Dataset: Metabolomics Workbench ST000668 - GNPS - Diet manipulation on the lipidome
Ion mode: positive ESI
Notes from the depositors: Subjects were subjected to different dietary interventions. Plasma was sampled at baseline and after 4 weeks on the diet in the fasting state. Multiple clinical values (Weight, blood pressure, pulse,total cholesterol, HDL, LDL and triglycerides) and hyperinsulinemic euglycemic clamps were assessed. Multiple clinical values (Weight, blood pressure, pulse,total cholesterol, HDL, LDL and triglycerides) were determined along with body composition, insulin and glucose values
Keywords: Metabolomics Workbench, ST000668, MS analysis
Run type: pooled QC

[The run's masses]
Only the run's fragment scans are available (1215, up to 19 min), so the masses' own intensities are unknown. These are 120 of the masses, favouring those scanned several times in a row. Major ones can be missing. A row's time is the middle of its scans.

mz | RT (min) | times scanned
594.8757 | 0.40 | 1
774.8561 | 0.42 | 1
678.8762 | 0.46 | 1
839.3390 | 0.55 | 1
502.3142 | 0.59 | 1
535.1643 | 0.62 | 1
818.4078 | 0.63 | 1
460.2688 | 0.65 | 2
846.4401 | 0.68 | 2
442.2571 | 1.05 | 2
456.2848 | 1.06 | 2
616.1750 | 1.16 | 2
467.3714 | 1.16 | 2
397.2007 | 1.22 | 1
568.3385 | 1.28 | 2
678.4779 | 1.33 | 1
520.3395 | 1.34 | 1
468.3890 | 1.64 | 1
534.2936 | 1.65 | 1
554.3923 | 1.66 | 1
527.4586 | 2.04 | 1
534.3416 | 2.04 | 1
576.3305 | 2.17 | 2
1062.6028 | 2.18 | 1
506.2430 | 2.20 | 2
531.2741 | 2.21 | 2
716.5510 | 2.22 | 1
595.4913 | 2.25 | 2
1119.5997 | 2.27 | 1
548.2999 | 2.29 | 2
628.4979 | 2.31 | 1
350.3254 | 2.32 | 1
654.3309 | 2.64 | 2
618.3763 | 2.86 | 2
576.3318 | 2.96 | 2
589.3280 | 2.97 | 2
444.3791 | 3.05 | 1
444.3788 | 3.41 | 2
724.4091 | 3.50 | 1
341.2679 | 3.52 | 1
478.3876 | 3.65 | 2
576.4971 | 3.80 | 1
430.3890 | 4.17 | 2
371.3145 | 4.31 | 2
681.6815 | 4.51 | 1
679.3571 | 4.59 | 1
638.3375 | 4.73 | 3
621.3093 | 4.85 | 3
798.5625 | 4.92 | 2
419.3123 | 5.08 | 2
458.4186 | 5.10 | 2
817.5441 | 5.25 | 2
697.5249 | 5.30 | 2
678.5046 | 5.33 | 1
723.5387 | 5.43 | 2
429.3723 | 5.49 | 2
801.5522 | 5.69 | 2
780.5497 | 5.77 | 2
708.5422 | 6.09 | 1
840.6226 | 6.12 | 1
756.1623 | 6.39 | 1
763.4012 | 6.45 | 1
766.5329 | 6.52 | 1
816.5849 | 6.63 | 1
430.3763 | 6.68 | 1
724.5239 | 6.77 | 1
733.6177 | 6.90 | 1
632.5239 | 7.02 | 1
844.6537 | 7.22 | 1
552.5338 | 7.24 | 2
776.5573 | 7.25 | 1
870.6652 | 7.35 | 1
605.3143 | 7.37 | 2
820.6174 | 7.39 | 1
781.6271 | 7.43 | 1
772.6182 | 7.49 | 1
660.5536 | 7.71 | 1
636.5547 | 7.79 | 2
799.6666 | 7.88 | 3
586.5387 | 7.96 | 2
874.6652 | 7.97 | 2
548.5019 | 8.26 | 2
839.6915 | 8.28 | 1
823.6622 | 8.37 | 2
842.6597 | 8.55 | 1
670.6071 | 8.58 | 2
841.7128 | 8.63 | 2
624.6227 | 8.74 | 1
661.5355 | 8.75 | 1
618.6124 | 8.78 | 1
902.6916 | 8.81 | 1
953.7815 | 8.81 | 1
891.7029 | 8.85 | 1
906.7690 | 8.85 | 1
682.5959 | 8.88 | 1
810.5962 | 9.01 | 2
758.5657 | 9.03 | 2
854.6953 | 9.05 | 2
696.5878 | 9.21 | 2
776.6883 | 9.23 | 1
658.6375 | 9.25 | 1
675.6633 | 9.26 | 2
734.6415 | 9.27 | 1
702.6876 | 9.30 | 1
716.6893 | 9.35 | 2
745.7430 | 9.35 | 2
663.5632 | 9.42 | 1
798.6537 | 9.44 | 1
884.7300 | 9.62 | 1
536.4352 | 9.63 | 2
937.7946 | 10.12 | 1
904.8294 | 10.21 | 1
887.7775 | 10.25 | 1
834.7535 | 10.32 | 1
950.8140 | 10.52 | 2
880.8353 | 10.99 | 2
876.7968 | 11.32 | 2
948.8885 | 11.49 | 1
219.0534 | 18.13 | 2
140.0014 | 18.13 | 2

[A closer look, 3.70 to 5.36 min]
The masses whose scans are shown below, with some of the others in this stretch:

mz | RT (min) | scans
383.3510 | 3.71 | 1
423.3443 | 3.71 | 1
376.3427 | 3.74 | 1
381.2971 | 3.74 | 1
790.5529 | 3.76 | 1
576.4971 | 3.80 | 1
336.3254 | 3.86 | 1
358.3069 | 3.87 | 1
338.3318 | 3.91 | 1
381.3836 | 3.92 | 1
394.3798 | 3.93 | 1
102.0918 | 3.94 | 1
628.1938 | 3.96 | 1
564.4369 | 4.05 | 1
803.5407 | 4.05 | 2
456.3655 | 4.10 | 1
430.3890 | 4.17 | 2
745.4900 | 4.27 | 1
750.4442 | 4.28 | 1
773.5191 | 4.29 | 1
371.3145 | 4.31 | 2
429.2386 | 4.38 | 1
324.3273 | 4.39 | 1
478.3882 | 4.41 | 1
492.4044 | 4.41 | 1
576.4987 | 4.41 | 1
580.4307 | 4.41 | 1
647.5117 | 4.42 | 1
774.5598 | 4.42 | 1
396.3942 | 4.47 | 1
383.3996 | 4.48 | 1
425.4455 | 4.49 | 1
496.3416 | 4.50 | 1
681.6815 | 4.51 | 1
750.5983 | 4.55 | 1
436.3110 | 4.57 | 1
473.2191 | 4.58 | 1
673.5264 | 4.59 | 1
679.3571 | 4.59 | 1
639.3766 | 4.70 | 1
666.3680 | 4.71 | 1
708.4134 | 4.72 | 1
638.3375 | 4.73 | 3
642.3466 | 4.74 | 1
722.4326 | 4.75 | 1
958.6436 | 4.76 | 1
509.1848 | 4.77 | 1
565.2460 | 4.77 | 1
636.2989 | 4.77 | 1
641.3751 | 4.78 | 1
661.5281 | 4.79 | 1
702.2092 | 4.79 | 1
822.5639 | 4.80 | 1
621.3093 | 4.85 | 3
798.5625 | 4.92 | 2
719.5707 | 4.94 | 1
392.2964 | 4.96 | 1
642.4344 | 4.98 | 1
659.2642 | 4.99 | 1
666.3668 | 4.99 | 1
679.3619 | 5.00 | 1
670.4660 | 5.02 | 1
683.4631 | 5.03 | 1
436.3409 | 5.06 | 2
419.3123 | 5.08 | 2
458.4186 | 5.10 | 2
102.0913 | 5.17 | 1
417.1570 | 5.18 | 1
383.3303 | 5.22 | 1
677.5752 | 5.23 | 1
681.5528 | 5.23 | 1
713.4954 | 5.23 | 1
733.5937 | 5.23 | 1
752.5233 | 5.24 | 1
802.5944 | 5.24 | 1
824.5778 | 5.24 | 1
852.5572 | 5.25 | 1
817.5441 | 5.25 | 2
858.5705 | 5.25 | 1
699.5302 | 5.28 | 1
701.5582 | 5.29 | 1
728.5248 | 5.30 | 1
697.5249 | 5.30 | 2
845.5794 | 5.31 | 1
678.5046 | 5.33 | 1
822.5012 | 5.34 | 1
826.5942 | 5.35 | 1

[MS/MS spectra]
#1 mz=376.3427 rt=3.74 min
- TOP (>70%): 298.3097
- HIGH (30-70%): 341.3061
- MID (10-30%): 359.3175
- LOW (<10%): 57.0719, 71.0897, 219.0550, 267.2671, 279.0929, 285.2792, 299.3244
Ion formula C21H46NO4+; adduct and structure open. (p = 1.00). Likely class: Glycerolipids.
Assigned peaks: 267.2671 C18H35O+; 298.3097 C19H40NO+ loss of C2H6O3; 341.3061 C21H41O3+ loss of H2O + NH3; 359.3175 C21H43O4+ loss of NH3

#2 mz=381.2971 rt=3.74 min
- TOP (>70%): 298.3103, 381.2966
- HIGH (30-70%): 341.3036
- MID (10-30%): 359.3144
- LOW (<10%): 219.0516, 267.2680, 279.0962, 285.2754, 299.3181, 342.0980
Ion formula C21H42NaO4+; adduct and structure open. This ion alone may not settle the call.

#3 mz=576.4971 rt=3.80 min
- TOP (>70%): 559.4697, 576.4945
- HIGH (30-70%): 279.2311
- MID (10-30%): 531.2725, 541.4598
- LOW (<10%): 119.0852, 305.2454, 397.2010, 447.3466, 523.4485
C36H66NO4+; most likely C36H62O4 as [M+NH4]+. No structure assigned. (p = 0.96).
Assigned peaks: 119.0852 C9H11+; 279.2311 C18H31O2+; 523.4485 C36H59O2+ loss of 2 H2O + NH3; 541.4598 C36H61O3+ loss of H2O + NH3; 559.4697 C36H63O4+ loss of NH3; 576.4945 C36H66NO4+ (precursor)

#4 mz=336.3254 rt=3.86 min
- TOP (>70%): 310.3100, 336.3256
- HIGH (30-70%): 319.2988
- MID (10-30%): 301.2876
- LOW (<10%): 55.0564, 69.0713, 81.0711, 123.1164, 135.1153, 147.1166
Best ion formula, uncertain: C22H42NO+. A better scan would help confirm this. (p = 0.90).
Assigned peaks: 69.0713 C5H9+; 81.0711 C6H9+; 123.1164 C9H15+; 135.1153 C10H15+; 147.1166 C11H15+; 301.2876 C22H37+ loss of H2O + NH3; 310.3100 C20H40NO+ loss of C2H2; 319.2988 C22H39O+ loss of NH3; 336.3256 C22H42NO+ (precursor)

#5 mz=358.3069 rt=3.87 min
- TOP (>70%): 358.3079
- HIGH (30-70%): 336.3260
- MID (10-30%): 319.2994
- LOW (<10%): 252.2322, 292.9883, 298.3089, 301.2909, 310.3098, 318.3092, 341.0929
Best ion formula, uncertain: C22H41NNaO+. This ion alone may not settle the call.

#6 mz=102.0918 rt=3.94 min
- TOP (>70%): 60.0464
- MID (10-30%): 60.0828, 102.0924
Best ion formula, uncertain: C5H12NO+. Some main peaks are unassigned, so the spectrum may be mixed.

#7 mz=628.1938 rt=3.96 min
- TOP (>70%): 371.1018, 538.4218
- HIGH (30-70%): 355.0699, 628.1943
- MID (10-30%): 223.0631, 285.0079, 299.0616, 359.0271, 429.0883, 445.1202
Reads as siloxane background ion. (p = 0.95)

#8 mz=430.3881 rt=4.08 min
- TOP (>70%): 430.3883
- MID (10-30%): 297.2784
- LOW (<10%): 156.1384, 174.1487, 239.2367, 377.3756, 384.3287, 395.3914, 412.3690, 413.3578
C25H52NO4+; most likely C25H51NO4 as [M+H]+. No structure assigned. (p = 0.96). Likely class: Fatty Acyls.
Structure candidates for C25H51NO4 [M+H]+, most likely first: CCCCCCCCCCCCCCCC(=O)OC(C)CN(CC(C)O)CC(C)O (in silico) (17%); none of these (83%)
Assigned peaks: 156.1384 C9H18NO+; 174.1487 C9H20NO2+; 297.2784 C19H37O2+; 430.3883 C25H52NO4+ (precursor)

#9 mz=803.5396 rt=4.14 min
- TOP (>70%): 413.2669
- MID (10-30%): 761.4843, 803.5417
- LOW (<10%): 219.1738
Best ion formula, uncertain: C48H76NaO8+. (p = 0.60) Likely class: Steroids and steroid derivatives.

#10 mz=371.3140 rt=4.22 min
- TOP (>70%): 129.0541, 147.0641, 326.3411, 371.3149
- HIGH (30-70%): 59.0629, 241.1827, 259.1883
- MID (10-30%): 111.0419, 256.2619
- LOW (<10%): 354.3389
C22H43O4+; most likely C22H42O4 as [M+H]+. No structure assigned. (p = 0.99). Likely class: Fatty Acyls.
Assigned peaks: 129.0541 C6H9O3+; 147.0641 C6H11O4+; 259.1883 C14H27O4+; 371.3149 C22H43O4+ (precursor)

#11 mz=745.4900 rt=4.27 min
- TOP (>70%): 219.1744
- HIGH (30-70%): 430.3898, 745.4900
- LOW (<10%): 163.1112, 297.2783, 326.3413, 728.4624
Tentatively CC(C)(C)c1cc(Cn2c(=O)n(Cc3cc(C(C)(C)C)c(O)c(C(C)(C)C)c3)c(=O)n(Cc3cc(C(C)(C)C)c(O)c(C(C)(C)C)c3)c2=O)ccc1O (C44H61N3O6, [M+NH4]+). (p = 0.64). Likely class: Benzene and substituted derivatives.
Structure candidates for C44H61N3O6 [M+NH4]+, most likely first: CC(C)(C)c1cc(Cn2c(=O)n(Cc3cc(C(C)(C)C)c(O)c(C(C)(C)C)c3)c(=O)n(Cc3cc(C(C)(C)C)c(O)c(C(C)(C)C)c3)c2=O)ccc1O (64%); none of these (36%)
Assigned peaks: 163.1112 C11H15O+; 219.1744 C15H23O+; 297.2783 C19H37O2+; 430.3898 C25H52NO4+; 728.4624 C44H62N3O6+ loss of NH3; 745.4900 C44H65N4O6+ (precursor)

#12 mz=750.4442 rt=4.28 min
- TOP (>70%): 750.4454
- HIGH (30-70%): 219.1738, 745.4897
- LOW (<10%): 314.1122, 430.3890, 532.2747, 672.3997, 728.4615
Comes out with scan 11, and the two masses fit one molecule, C44H61N3O6, as [M+NH4]+ there and [M+Na]+ here. That would make the ion C44H61N3NaO6+.

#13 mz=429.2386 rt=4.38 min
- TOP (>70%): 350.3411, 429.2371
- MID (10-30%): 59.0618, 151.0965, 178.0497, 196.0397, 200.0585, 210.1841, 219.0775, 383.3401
Fragments with one fitting formula: 59.0618 C2H7N2+. No formula scored well. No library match.

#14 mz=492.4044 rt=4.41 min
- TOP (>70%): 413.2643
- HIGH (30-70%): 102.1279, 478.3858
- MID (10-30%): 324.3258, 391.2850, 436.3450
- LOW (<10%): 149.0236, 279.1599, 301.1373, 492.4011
Neutral losses: C4H8 to 436.3450. Fragments with one fitting formula: 102.1279 C6H16N+. No formula scored well. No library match.

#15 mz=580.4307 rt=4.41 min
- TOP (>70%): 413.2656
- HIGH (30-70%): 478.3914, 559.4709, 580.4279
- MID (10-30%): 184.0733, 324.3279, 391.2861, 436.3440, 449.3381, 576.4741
A weak lead: PC O-22:0, C30H62NO7P, [M+H]+. (p = 0.56).
Assigned peaks: 184.0733 C5H15NO4P+; 324.3279 C21H42NO+; 413.2656 C19H42O7P+; 449.3381 C24H50O5P+; 478.3914 C29H52NO4+; 580.4279 C30H63NO7P+ (precursor)

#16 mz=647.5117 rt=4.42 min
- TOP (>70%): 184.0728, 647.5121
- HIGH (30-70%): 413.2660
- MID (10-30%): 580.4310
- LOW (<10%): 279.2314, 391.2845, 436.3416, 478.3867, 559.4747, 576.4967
sphingomyelin; SM 30:1;O2; C35H71N2O6P; [M+H]+. Sum composition; the individual chains are not resolved.
Assigned peaks: 184.0728 C5H15NO4P+; 279.2314 C18H31O2+; 647.5121 C35H72N2O6P+ (precursor)

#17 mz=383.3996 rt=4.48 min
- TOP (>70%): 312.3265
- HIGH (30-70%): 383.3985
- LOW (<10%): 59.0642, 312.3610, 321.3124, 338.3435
C24H51N2O+; most likely C24H50N2O as [M+H]+. No structure assigned. (p = 0.78).
Assigned peaks: 312.3265 C20H42NO+ loss of C4H9N; 338.3435 C22H44NO+ loss of C2H7N; 383.3985 C24H51N2O+ (precursor)

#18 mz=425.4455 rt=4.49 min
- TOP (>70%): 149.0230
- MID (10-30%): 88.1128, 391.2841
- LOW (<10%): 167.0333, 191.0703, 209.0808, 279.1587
Ion formula C27H57N2O+; adduct and structure open. A better scan would help confirm this. Some main peaks are unassigned, so the spectrum may be mixed.

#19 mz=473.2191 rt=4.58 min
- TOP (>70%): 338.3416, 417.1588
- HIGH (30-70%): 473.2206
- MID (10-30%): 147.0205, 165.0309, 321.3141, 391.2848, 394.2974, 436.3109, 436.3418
Neutral losses: C4H8 to 417.1588. No formula scored well. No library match.

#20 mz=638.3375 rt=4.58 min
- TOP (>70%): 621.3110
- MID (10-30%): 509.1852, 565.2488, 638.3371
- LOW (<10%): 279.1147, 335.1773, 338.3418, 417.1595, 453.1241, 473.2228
Best ion formula, uncertain: C33H54NO7P2+. (p = 0.59).
Structure candidates for C33H50O7P2 [M+NH4]+, most likely first: CC(C)(C)c1ccc(OP2OCC3(CO2)COP(=O)(Oc2ccc(C(C)(C)C)cc2C(C)(C)C)OC3)c(C(C)(C)C)c1 (39%); none of these (61%)
Assigned peaks: 417.1595 C19H31O6P2+; 509.1852 C25H35O7P2+; 565.2488 C29H43O7P2+ loss of C4H11N; 621.3110 C33H51O7P2+ loss of NH3; 638.3371 C33H54NO7P2+ (precursor)

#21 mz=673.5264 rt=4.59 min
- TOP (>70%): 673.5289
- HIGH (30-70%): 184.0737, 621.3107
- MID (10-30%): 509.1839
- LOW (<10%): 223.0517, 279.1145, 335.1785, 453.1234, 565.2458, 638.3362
Level 3: SM 32:2;O2 | C37H73N2O6P | [M+H]+.
Assigned peaks: 184.0737 C5H15NO4P+; 673.5289 C37H74N2O6P+ (precursor)

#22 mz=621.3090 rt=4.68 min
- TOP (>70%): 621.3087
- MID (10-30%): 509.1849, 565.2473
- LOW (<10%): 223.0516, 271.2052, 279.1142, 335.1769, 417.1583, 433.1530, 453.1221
C33H51O7P2+; most likely C33H50O7P2 as [M+H]+. No structure assigned. (p = 0.93). Likely class: Benzene and substituted derivatives.
Assigned peaks: 223.0516 C11H12O3P+; 271.2052 C19H27O+; 417.1583 C19H31O6P2+; 433.1530 C19H31O7P2+; 453.1221 C21H27O7P2+; 509.1849 C25H35O7P2+; 565.2473 C29H43O7P2+ loss of C4H8; 621.3087 C33H51O7P2+ (precursor)

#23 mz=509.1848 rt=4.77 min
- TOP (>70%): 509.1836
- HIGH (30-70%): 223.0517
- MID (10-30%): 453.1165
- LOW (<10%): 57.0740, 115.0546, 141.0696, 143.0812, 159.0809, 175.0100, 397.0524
Reads as metal adduct ion. (p = 0.66)

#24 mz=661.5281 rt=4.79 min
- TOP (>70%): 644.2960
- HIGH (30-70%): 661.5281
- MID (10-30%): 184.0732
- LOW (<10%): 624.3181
Ion formula C36H74N2O6P+; adduct and structure open. Some main peaks are unassigned, so the spectrum may be mixed.

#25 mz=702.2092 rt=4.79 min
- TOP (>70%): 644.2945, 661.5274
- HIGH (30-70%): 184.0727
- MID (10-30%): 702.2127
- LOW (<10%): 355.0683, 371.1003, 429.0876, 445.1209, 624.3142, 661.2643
Reads as siloxane background ion. A better scan would help confirm this. (p = 0.93)

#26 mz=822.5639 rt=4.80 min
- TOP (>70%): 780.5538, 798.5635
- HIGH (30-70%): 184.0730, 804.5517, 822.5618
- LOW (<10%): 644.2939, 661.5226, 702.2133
Lipid PC 38:6;O (C46H80NO9P, [M+H]+); chains and positions are not fixed. (p = 0.91).
Assigned peaks: 184.0730 C5H15NO4P+; 780.5538 C44H79NO8P+ loss of C2H2O; 804.5517 C46H79NO8P+ loss of H2O; 822.5618 C46H81NO9P+ (precursor)

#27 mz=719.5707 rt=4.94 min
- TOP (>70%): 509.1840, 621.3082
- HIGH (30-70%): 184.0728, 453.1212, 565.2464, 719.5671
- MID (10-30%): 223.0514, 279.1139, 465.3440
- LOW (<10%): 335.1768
Best ion formula, uncertain: C39H80N2O7P+. Some main peaks are unassigned, so the spectrum may be mixed.

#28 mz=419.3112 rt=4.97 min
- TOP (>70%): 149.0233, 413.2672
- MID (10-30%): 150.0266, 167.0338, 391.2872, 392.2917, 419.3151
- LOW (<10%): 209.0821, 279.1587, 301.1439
Ion formula C26H43O4+; adduct and structure open. (p = 0.98). Likely class: Benzene and substituted derivatives.
Assigned peaks: 149.0233 C8H5O3+; 167.0338 C8H7O4+; 209.0821 C11H13O4+; 279.1587 C16H23O4+; 391.2872 C24H39O4+ loss of C2H4; 419.3151 C26H43O4+ (precursor)

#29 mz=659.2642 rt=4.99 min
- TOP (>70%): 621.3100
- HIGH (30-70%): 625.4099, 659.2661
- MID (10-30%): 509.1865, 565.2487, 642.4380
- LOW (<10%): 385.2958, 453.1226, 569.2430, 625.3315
Ion formula C33H50KO7P2+; adduct and structure open. This ion alone may not settle the call. Some main peaks are unassigned, so the spectrum may be mixed.

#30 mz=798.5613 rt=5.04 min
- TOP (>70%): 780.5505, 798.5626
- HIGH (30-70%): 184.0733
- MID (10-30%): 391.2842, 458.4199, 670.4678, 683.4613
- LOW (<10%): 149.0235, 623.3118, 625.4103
C44H81NO9P+; most likely C44H80NO9P as [M+H]+. No structure assigned. (p = 0.88). Likely class: Glycerophospholipids.
Assigned peaks: 149.0235 C8H5O3+; 184.0733 C5H15NO4P+; 391.2842 C24H39O4+; 458.4199 C27H56NO4+; 683.4613 C38H68O8P+; 780.5505 C44H79NO8P+ loss of H2O; 798.5626 C44H81NO9P+ (precursor)

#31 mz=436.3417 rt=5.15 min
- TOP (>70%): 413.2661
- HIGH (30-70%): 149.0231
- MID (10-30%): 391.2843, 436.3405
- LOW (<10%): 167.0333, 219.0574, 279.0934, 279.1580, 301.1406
Ion formula C26H46NO4+; adduct and structure open. A better scan would help confirm this. Some main peaks are unassigned, so the spectrum may be mixed.

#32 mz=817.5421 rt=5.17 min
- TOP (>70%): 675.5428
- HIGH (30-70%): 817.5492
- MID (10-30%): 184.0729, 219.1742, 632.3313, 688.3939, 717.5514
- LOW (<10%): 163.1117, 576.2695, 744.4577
Best ion formula, uncertain: C48H73N4O7+. A better scan would help confirm this.

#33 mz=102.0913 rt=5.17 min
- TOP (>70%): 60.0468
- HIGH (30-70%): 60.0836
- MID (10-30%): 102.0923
Best ion formula, uncertain: C5H12NO+. Some main peaks are unassigned, so the spectrum may be mixed.

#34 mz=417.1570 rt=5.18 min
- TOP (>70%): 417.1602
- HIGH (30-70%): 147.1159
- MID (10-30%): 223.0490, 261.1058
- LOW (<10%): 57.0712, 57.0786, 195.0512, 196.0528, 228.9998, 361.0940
Neutral losses: C4H8 to 361.0940. Fragments with one fitting formula: 57.0712 C4H9+. Ranked ion formulas (unconfirmed): C21H26N2O5P+ 0.31; C20H25N4O4S+ 0.11. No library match.

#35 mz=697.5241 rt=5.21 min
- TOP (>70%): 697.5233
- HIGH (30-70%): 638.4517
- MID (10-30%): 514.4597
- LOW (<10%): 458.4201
Lipid SM 32:1;O2 (C37H75N2O6P, [M+Na]+); chains and positions are not fixed. (p = 0.95).
Assigned peaks: 638.4517 C34H66NNaO6P+ loss of C3H9N; 697.5233 C37H75N2NaO6P+ (precursor)

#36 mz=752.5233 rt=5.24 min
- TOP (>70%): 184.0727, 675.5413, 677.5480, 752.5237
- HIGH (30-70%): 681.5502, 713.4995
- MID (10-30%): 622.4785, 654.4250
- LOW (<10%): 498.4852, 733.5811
[M+H]+ of PC 34:5, C42H74NO8P (rule-based lipid annotation). Sum composition; the individual chains are not resolved.
Assigned peaks: 184.0727 C5H15NO4P+; 498.4852 C31H64NO3+; 654.4250 C39H61NO5P+; 752.5237 C42H75NO8P+ (precursor)

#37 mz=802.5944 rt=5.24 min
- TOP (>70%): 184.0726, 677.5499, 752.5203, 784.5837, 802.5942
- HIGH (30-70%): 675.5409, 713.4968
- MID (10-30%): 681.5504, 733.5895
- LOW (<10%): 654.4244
Best ion formula, uncertain: C44H85NO9P+. (p = 0.58).
Assigned peaks: 184.0726 C5H15NO4P+; 784.5837 C44H83NO8P+ loss of H2O; 802.5942 C44H85NO9P+ (precursor)

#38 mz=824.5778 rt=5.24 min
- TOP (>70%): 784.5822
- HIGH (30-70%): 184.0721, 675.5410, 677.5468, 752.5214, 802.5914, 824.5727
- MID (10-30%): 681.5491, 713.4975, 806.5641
A weak lead: PC 38:5;O, C46H82NO9P, [M+H]+. A better scan would help confirm this. (p = 0.63).
Assigned peaks: 184.0721 C5H15NO4P+; 752.5214 C42H75NO8P+ loss of C4H8O; 806.5641 C46H81NO8P+ loss of H2O; 824.5727 C46H83NO9P+ (precursor)

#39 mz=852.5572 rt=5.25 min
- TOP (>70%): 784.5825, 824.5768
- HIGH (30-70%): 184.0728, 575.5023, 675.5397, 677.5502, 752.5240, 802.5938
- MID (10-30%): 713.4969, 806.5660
The ion is best explained as C43H83NO13P+.
Assigned peaks: 184.0728 C5H15NO4P+; 575.5023 C37H67O4+; 675.5397 C38H75O9+; 713.4969 C36H74O11P+

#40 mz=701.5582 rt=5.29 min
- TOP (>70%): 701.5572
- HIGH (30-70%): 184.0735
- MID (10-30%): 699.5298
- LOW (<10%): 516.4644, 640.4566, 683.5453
Lipid: SM 34:2;O2 (C39H77N2O6P, [M+H]+).
Assigned peaks: 184.0735 C5H15NO4P+; 701.5572 C39H78N2O6P+ (precursor)

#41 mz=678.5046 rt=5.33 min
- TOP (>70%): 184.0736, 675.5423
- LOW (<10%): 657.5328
Fragments are those of a phosphatidylcholine. Mass fits PC 28:0, C36H72NO8P, as [M+H]+.
Assigned peaks: 184.0736 C5H15NO4P+

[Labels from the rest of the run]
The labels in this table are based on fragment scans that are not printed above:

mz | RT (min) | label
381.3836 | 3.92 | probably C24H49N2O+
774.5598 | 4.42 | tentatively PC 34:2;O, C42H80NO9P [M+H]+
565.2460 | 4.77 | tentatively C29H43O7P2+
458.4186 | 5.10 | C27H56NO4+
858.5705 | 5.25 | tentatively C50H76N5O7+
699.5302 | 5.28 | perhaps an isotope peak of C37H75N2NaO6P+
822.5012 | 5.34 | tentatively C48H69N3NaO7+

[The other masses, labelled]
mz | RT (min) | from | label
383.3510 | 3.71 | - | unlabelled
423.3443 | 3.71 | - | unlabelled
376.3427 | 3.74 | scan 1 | C21H46NO4+
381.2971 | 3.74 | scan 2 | probably C21H42NaO4+
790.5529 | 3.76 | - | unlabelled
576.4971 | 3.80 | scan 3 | probably C36H62O4 [M+NH4]+
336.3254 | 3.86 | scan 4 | tentatively C22H42NO+
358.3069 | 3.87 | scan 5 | tentatively C22H41NNaO+
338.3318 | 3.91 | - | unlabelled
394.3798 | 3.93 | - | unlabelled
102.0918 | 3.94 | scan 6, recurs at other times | tentatively C5H12NO+ (the spectrum may be mixed) (perhaps background, or a peak's tail)
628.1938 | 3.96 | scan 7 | probably a siloxane background ion
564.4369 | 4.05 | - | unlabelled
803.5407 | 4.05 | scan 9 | tentatively C48H76NaO8+
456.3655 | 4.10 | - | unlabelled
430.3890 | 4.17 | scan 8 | probably C25H51NO4 [M+H]+
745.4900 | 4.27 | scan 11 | tentatively CC(C)(C)c1cc(Cn2c(=O)n(Cc3cc(C(C)(C)C)c(O)c(C(C)(C)C)c3)c(=O)n(Cc3cc(C(C)(C)C)c(O)c(C(C)(C)C)c3)c2=O)ccc1O, C44H61N3O6 [M+NH4]+, usually a lab contaminant
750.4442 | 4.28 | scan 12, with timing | probably [M+Na]+ of the molecule that gives 745.4900 (C44H61N3O6), usually a lab contaminant
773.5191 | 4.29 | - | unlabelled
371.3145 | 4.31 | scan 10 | probably C22H42O4 [M+H]+
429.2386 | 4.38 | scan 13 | unlabelled
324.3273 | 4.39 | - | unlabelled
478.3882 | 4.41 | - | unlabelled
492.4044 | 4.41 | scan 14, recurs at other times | unlabelled (perhaps background, or a peak's tail)
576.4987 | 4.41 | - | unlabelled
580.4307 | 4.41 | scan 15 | tentatively PC O-22:0, C30H62NO7P [M+H]+
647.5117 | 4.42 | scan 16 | SM 30:1;O2, C35H71N2O6P [M+H]+
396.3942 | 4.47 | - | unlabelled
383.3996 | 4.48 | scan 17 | probably C24H50N2O [M+H]+
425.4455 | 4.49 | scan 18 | probably C27H57N2O+ (the spectrum may be mixed)
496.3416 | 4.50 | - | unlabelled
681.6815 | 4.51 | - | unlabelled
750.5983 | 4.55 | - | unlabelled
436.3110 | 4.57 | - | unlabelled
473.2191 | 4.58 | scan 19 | unlabelled
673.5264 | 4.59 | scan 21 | SM 32:2;O2, C37H73N2O6P [M+H]+
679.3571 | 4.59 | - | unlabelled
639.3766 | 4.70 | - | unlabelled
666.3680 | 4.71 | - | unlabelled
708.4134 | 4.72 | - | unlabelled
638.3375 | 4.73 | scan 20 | tentatively C33H54NO7P2+
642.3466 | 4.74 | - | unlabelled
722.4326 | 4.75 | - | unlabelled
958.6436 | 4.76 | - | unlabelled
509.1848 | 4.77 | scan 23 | probably a metal adduct ion
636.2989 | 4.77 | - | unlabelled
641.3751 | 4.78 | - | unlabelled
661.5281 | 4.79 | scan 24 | probably C36H74N2O6P+ (the spectrum may be mixed)
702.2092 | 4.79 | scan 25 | probably a siloxane background ion
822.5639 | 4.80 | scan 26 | PC 38:6;O, C46H80NO9P [M+H]+
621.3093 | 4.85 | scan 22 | probably C33H50O7P2 [M+H]+
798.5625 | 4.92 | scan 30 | probably C44H80NO9P [M+H]+
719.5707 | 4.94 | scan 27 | tentatively C39H80N2O7P+ (the spectrum may be mixed)
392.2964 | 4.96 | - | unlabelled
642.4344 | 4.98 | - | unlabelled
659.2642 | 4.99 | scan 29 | probably C33H50KO7P2+ (the spectrum may be mixed)
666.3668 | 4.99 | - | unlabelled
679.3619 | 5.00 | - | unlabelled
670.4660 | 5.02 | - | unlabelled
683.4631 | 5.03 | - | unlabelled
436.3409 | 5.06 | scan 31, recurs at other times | probably C26H46NO4+ (the spectrum may be mixed) (perhaps background, or a peak's tail)
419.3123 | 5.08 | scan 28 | C26H43O4+
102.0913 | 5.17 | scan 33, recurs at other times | tentatively C5H12NO+ (the spectrum may be mixed) (perhaps background, or a peak's tail)
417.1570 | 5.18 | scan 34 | unlabelled
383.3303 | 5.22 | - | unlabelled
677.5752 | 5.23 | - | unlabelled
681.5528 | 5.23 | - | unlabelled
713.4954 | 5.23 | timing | probably [M+K]+ of the molecule that gives 697.5249 (SM 32:1;O2)
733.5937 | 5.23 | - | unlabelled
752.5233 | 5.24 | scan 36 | PC 34:5, C42H74NO8P [M+H]+
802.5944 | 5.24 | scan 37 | tentatively C44H85NO9P+
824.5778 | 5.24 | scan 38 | tentatively PC 38:5;O, C46H82NO9P [M+H]+
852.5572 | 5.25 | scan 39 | C43H83NO13P+
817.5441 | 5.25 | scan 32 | tentatively C48H73N4O7+
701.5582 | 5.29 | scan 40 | SM 34:2;O2, C39H77N2O6P [M+H]+
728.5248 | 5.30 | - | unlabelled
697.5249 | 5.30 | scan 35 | SM 32:1;O2, C37H75N2O6P [M+Na]+
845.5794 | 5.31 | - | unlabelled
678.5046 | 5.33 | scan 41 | PC 28:0, C36H72NO8P [M+H]+
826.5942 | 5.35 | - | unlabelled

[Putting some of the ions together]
- At 4.27 min, 2 masses probably come from one molecule, tentatively CC(C)(C)c1cc(Cn2c(=O)n(Cc3cc(C(C)(C)C)c(O)c(C(C)(C)C)c3)c(=O)n(Cc3cc(C(C)(C)C)c(O)c(C(C)(C)C)c3)c2=O)ccc1O (C44H61N3O6), usually a lab contaminant: 745.4900 [M+NH4]+ and 750.4442 [M+Na]+.
- At 5.30 min, 2 masses probably come from one molecule, SM 32:1;O2 (C37H75N2O6P): 697.5249 [M+Na]+ and 713.4954 [M+K]+.